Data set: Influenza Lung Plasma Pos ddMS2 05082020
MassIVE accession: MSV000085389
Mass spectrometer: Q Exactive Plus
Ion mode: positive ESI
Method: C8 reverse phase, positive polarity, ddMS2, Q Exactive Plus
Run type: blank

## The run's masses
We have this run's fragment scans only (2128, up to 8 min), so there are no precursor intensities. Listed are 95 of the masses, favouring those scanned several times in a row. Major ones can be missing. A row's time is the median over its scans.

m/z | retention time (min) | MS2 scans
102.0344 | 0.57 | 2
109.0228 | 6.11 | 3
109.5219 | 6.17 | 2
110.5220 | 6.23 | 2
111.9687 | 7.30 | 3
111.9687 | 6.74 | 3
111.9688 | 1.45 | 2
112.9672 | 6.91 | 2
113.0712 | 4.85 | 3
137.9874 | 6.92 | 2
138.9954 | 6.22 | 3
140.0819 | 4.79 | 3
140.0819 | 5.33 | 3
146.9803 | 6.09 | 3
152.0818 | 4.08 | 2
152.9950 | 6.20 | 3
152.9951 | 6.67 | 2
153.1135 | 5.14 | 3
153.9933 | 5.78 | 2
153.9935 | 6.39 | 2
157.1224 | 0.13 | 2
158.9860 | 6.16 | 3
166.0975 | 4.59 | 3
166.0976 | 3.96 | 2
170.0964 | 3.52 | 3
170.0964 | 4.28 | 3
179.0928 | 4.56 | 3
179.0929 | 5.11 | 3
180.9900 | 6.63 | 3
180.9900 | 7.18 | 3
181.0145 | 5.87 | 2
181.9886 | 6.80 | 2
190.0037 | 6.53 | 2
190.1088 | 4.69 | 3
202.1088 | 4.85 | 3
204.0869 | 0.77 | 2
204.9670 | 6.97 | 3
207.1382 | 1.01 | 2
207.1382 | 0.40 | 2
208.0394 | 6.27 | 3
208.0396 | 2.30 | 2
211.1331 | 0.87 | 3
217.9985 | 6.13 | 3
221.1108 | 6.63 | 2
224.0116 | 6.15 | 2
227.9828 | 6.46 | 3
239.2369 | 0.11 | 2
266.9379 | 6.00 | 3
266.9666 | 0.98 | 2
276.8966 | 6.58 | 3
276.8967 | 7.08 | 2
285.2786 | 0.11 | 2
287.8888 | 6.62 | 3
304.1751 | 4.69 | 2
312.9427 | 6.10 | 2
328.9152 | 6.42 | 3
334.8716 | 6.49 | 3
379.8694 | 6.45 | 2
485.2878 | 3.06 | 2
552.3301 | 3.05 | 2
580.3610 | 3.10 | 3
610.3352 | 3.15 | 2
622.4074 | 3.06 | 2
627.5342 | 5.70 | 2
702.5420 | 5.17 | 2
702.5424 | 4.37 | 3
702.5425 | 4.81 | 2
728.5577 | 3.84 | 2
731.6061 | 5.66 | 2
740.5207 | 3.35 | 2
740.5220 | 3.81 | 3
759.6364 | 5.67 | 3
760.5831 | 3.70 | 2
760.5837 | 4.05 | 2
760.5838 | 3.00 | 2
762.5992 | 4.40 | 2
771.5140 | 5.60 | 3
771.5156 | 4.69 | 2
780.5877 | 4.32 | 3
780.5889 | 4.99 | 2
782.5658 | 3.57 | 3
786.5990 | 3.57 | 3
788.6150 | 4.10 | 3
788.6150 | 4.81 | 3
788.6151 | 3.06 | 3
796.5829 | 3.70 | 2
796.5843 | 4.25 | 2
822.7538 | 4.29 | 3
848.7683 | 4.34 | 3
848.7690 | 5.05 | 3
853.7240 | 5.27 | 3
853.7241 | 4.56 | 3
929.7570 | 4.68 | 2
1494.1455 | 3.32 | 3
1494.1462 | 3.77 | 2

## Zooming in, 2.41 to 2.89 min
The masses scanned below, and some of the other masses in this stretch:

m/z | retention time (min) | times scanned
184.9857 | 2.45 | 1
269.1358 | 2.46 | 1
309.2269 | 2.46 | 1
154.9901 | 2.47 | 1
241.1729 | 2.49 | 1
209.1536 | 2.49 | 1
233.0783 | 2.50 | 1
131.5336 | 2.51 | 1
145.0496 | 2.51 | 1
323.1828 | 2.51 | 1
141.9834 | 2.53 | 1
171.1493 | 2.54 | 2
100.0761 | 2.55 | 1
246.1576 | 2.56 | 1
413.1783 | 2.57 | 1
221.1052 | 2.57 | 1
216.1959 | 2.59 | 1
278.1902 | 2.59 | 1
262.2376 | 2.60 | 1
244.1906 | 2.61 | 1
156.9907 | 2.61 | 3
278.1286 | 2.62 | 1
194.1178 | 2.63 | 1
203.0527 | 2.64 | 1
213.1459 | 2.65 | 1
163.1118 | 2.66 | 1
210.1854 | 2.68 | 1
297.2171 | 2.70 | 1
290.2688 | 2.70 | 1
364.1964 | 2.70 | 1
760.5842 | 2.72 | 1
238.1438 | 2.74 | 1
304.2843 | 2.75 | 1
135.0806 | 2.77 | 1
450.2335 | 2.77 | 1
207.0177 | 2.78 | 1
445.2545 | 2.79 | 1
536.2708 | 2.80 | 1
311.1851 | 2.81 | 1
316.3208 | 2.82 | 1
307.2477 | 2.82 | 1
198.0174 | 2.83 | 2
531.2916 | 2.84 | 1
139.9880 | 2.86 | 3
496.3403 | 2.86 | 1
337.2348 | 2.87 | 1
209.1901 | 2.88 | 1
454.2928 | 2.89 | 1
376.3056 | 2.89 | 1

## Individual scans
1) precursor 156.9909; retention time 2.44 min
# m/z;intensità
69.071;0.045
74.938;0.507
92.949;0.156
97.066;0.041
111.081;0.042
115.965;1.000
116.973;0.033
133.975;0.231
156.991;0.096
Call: Reads as inorganic or metal-containing ion. Confidence 0.80.

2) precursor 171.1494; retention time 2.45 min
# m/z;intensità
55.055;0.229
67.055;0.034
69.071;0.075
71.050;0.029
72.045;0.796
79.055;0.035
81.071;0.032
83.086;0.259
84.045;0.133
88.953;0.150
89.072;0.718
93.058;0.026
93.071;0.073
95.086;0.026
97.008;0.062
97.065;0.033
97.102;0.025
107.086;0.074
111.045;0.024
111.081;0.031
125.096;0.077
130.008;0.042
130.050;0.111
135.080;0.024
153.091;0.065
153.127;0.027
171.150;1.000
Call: Ion C9H19N2O+, likely [M+H]+ of C9H18N2O; structure open. Confidence 0.90.
Peaks:
55.055 C4H7+ loss of C5H12N2O
67.055 C5H7+ loss of C4H12N2O
69.071 C5H9+ loss of C4H10N2O
72.045 C3H6NO+ loss of C6H13N
79.055 C6H7+
81.071 C6H9+ loss of C3H10N2O
83.086 C6H11+ loss of C3H8N2O
84.045 C4H6NO+ loss of C5H13N
89.072 C3H9N2O+ loss of C6H10
93.071 C7H9+
97.065 C6H9O+ loss of C3H10N2
107.086 C8H11+
125.096 C8H13O+ loss of CH6N2
171.150 C9H19N2O+ precursor
Ranked candidates for C9H18N2O [M+H]+:
3-Cyclohexyl-1,1-dimethylurea, CN(C)C(=O)NC1CCCCC1 0.39
none of these 0.61

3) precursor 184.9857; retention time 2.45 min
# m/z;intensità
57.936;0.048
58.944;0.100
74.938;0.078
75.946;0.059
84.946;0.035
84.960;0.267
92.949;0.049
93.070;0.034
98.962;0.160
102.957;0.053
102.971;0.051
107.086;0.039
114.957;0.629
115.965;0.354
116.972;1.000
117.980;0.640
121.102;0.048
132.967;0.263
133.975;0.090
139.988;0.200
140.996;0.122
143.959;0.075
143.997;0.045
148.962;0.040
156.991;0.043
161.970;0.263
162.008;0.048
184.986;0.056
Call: Reads as inorganic or metal-containing ion. Confidence 0.80.

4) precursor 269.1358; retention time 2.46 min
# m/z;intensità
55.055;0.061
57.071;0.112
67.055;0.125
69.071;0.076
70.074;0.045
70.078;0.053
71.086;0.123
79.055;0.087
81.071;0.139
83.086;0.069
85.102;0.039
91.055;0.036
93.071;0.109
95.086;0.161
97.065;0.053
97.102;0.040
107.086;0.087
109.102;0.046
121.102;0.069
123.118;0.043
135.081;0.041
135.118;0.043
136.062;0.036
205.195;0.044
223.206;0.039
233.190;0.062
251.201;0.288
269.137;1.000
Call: The ion is C12H22NaO5+. Confidence 0.91. Class: Glycerolipids. This ion alone may not settle the call.
Peaks:
55.055 C4H7+
57.071 C4H9+
67.055 C5H7+
69.071 C5H9+
71.086 C5H11+ loss of C7H11NaO5
79.055 C6H7+
81.071 C6H9+ loss of C6H13NaO5
83.086 C6H11+ loss of C6H11NaO5
85.102 C6H13+ loss of C6H9NaO5
91.055 C7H7+
93.071 C7H9+
95.086 C7H11+ loss of C5H11NaO5
97.065 C6H9O+ loss of C6H13NaO4
97.102 C7H13+ loss of C5H9NaO5
107.086 C8H11+
109.102 C8H13+ loss of C4H9NaO5
121.102 C9H13+
123.118 C9H15+ loss of C3H7NaO5
135.081 C9H11O+
135.118 C10H15+
269.137 C12H22NaO5+ precursor

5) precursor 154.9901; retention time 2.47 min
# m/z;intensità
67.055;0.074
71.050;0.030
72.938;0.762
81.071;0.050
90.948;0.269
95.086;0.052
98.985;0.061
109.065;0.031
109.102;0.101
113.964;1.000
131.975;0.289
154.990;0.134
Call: Reads as inorganic or metal-containing ion. Confidence 0.80.

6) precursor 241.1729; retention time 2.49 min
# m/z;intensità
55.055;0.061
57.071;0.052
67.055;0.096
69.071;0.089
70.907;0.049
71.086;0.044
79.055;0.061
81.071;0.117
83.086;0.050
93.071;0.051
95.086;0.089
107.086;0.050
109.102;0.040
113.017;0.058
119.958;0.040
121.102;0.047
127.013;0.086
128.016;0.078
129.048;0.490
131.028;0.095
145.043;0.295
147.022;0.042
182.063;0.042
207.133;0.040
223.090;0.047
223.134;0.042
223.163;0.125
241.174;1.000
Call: Precursor loses H2O to 223.163. Fragments with one fitting formula: 121.102 C9H13+, 109.102 C8H13+, 107.086 C8H11+, 95.086 C7H11+, 93.071 C7H9+, 83.086 C6H11+, 81.071 C6H9+, 79.055 C6H7+, 71.086 C5H11+, 69.071 C5H9+, 67.055 C5H7+, 57.071 C4H9+, 55.055 C4H7+.

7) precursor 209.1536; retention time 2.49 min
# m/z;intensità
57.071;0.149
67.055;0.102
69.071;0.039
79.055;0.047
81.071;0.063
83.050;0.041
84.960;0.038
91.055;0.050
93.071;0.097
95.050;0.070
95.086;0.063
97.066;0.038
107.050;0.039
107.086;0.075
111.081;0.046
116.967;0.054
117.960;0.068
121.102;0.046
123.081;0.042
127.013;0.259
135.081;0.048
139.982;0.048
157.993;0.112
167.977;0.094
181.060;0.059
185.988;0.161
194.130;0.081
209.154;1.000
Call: Best ion formula, uncertain: C13H21O2+. Confidence 0.73.
Peaks:
57.071 C4H9+ loss of C9H12O2
67.055 C5H7+ loss of C8H14O2
69.071 C5H9+ loss of C8H12O2
79.055 C6H7+ loss of C7H14O2
81.071 C6H9+ loss of C7H12O2
83.050 C5H7O+ loss of C8H14O
91.055 C7H7+ loss of C6H14O2
93.071 C7H9+ loss of C6H12O2
95.050 C6H7O+ loss of C7H14O
95.086 C7H11+ loss of C6H10O2
97.066 C6H9O+ loss of C7H12O
107.050 C7H7O+ loss of C6H14O
107.086 C8H11+ loss of C5H10O2
111.081 C7H11O+ loss of C6H10O
121.102 C9H13+ loss of C4H8O2
123.081 C8H11O+ loss of C5H10O
135.081 C9H11O+ loss of C4H10O
194.130 C12H18O2+•
209.154 C13H21O2+ precursor

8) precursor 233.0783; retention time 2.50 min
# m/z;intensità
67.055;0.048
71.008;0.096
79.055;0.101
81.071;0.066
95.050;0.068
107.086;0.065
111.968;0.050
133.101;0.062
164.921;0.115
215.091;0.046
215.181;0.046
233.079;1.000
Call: Best ion formula, uncertain: C11H14NaO4+. Confidence 0.62.
Peaks:
67.055 C5H7+ loss of C6H7NaO4
79.055 C6H7+ loss of C5H7NaO4
81.071 C6H9+ loss of C5H5NaO4
95.050 C6H7O+ loss of C5H7NaO3
107.086 C8H11+ loss of C3H3NaO4
233.079 C11H14NaO4+ precursor
Ranked candidates for C11H14O4 [M+Na]+:
Dimethyl carbate, COC(=O)C1C2C=CC(C2)C1C(=O)OC 0.50
none of these 0.50

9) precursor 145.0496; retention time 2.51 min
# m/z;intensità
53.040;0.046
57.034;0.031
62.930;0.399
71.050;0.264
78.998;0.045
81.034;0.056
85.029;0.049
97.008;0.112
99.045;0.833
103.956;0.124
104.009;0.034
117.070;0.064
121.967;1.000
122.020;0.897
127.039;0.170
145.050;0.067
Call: The ion is C6H9O4+. Some main peaks are unassigned, so the spectrum may be mixed.

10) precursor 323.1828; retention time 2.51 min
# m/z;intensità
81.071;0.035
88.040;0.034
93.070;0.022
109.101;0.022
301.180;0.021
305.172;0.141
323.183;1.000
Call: Best ion formula, uncertain: C16H28NaO5+. A better scan would help confirm this.

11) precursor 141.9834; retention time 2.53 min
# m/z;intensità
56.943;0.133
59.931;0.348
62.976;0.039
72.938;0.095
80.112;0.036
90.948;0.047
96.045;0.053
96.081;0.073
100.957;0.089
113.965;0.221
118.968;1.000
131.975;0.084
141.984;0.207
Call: Reads as inorganic or metal-containing ion. Confidence 0.80.

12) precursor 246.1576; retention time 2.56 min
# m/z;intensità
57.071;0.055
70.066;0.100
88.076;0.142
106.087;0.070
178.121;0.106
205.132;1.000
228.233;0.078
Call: Best ion formula, uncertain: C12H21N3NaO+. This ion alone may not settle the call. Confidence 0.71.
Peaks:
57.071 C4H9+ loss of C8H12N3NaO
70.066 C4H8N+ loss of C8H13N2NaO
88.076 C4H10NO+ loss of C8H11N2Na
178.121 C9H17NNaO+ loss of C3H4N2
205.132 C10H18N2NaO+ loss of C2H3N

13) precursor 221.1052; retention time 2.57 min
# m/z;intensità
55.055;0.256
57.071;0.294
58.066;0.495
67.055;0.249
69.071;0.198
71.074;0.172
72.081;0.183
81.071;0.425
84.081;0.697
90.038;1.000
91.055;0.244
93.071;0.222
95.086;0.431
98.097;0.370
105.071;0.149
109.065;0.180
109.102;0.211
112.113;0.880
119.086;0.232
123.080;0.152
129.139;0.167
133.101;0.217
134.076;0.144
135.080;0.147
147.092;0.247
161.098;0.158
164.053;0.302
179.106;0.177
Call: Fragments with one fitting formula: 129.139 C7H17N2+, 119.086 C9H11+, 112.113 C7H14N+, 109.102 C8H13+, 105.071 C8H9+, 98.097 C6H12N+, 95.086 C7H11+, 93.071 C7H9+, 91.055 C7H7+, 84.081 C5H10N+, 81.071 C6H9+, 72.081 C4H10N+, 69.071 C5H9+, 67.055 C5H7+, 58.066 C3H8N+, 57.071 C4H9+, 55.055 C4H7+. Commonly read as 91.055 (benzyl or tropylium), 84.081 (lysine or pipecolate immonium), though other structures fit.

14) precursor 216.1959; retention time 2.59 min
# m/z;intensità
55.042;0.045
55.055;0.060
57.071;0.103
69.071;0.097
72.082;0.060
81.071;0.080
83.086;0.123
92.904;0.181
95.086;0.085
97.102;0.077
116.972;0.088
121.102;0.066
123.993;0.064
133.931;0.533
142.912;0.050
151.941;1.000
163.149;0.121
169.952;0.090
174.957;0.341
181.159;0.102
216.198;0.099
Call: The ion is C12H26NO2+. A better scan would help confirm this. Some main peaks are unassigned, so the spectrum may be mixed.

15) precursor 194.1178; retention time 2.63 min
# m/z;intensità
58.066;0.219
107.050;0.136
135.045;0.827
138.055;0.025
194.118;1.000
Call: Ion C11H16NO2+, likely [M]+ of C11H16NO2; structure open. Confidence 0.87.
Peaks:
58.066 C3H8N+ loss of C8H8O2
107.050 C7H7O+ loss of C4H9NO
135.045 C8H7O2+ loss of C3H9N
194.118 C11H16NO2+ precursor
Ranked candidates for C11H16NO2 [M]+:
(4-carboxyphenyl)methyl-trimethylazanium, C[N+](C)(C)Cc1ccc(C(=O)O)cc1 0.57
(3-carboxyphenyl)methyl-trimethylazanium, C[N+](C)(C)Cc1cccc(C(=O)O)c1 0.06
none of these 0.37

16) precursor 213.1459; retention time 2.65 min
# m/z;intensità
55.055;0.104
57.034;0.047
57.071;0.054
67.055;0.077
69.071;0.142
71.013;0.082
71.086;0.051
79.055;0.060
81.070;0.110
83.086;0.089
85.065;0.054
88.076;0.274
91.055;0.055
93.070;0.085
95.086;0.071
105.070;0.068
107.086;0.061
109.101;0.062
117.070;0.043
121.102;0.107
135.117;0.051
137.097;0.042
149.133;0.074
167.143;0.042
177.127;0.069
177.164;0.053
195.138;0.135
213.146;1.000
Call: Precursor loses 2 H2O to 177.127. Fragments with one fitting formula: 137.097 C9H13O+, 71.086 C5H11+, 57.071 C4H9+.

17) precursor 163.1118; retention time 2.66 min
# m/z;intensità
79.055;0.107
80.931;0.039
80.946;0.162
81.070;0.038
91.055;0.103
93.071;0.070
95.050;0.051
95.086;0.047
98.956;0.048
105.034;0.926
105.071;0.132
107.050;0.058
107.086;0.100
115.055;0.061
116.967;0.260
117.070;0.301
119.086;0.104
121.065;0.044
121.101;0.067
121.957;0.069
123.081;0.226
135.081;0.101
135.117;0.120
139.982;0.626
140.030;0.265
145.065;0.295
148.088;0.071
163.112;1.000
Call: Best ion formula, uncertain: C11H15O+. Confidence 0.89.
Peaks:
79.055 C6H7+ loss of C5H8O
81.070 C6H9+ loss of C5H6O
91.055 C7H7+ loss of C4H8O
93.071 C7H9+ loss of C4H6O
95.050 C6H7O+ loss of C5H8
95.086 C7H11+ loss of C4H4O
105.034 C7H5O+ loss of C4H10
105.071 C8H9+ loss of C3H6O
107.050 C7H7O+ loss of C4H8
107.086 C8H11+ loss of C3H4O
115.055 C9H7+
117.070 C9H9+ loss of C2H6O
119.086 C9H11+ loss of C2H4O
121.065 C8H9O+ loss of C3H6
121.101 C9H13+ loss of C2H2O
123.081 C8H11O+ loss of C3H4
135.081 C9H11O+ loss of C2H4
135.117 C10H15+ loss of CO
163.112 C11H15O+ precursor

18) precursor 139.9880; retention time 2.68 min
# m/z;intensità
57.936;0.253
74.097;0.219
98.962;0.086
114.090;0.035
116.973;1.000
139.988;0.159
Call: Reads as inorganic or metal-containing ion. Confidence 0.80.

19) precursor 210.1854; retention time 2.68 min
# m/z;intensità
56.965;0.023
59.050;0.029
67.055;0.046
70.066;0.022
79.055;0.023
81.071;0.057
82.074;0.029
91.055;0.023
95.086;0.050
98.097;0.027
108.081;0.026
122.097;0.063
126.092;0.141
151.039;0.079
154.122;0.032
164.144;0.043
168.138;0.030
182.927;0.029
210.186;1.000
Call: Best ion formula, uncertain: C13H24NO+. Confidence 0.76.
Peaks:
59.050 C3H7O+ loss of C10H17N
67.055 C5H7+ loss of C8H17NO
70.066 C4H8N+ loss of C9H16O
79.055 C6H7+ loss of C7H17NO
81.071 C6H9+ loss of C7H15NO
91.055 C7H7+
95.086 C7H11+ loss of C6H13NO
98.097 C6H12N+ loss of C7H12O
108.081 C7H10N+ loss of C6H14O
122.097 C8H12N+ loss of C5H12O
126.092 C7H12NO+ loss of C6H12
164.144 C11H18N+ loss of C2H6O
210.186 C13H24NO+ precursor
Ranked candidates for C13H23NO [M+H]+:
SW-B, CCCCC(C)C=C(C)C=C(C)C(N)=O 0.20
Labienoxime, C=CC(C)=CCC(C)(C)C(=NO)C(C)C 0.08
3-(2,2-dimethyloxan-4-yl)-4-methylpentanenitrile, CC(C)C(CC#N)C1CCOC(C)(C)C1 0.04
none of these 0.68

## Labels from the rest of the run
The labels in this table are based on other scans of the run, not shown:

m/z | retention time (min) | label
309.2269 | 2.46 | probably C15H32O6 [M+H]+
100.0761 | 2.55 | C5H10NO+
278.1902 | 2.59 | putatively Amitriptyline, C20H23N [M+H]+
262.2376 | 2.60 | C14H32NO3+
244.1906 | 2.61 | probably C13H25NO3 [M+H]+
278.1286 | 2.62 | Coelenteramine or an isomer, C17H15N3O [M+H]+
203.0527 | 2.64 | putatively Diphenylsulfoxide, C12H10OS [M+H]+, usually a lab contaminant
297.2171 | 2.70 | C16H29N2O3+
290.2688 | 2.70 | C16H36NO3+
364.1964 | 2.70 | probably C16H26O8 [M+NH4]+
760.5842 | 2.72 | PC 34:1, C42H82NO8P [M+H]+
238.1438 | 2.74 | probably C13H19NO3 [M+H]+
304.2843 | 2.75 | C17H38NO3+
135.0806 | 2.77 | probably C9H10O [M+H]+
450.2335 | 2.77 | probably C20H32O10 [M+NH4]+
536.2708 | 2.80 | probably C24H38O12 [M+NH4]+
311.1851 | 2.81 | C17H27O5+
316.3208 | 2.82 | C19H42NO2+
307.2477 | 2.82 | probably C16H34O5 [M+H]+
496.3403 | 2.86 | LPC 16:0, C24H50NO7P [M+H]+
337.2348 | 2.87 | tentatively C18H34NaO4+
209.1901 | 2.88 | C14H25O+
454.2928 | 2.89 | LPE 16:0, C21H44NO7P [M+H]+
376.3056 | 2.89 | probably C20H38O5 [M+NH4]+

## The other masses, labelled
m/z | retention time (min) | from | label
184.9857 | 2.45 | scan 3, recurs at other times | probably an inorganic or metal-containing ion (perhaps background, or a peak's tail)
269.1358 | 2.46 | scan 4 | probably C12H22NaO5+
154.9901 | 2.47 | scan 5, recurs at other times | probably an inorganic or metal-containing ion (perhaps background, or a peak's tail)
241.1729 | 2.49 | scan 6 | not assigned
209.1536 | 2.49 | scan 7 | tentatively C13H21O2+
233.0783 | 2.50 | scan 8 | tentatively C11H14NaO4+
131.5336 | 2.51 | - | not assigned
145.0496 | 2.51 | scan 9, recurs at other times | probably C6H9O4+ (the spectrum may be mixed) (perhaps background, or a peak's tail)
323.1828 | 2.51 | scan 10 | tentatively C16H28NaO5+
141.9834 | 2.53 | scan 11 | probably an inorganic or metal-containing ion
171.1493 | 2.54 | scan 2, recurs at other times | probably C9H18N2O [M+H]+ (perhaps background, or a peak's tail)
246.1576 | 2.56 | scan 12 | tentatively C12H21N3NaO+
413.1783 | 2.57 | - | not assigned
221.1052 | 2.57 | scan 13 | not assigned
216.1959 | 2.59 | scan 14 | probably C12H26NO2+ (the spectrum may be mixed)
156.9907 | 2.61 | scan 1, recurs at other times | probably an inorganic or metal-containing ion (perhaps background, or a peak's tail)
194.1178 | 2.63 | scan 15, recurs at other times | probably C11H16NO2 [M]+ (perhaps background, or a peak's tail)
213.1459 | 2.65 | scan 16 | not assigned
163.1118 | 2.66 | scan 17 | tentatively C11H15O+
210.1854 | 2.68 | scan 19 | tentatively C13H24NO+
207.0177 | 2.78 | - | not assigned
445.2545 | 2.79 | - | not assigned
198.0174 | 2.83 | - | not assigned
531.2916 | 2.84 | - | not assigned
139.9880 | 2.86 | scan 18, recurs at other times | probably an inorganic or metal-containing ion (perhaps background, or a peak's tail)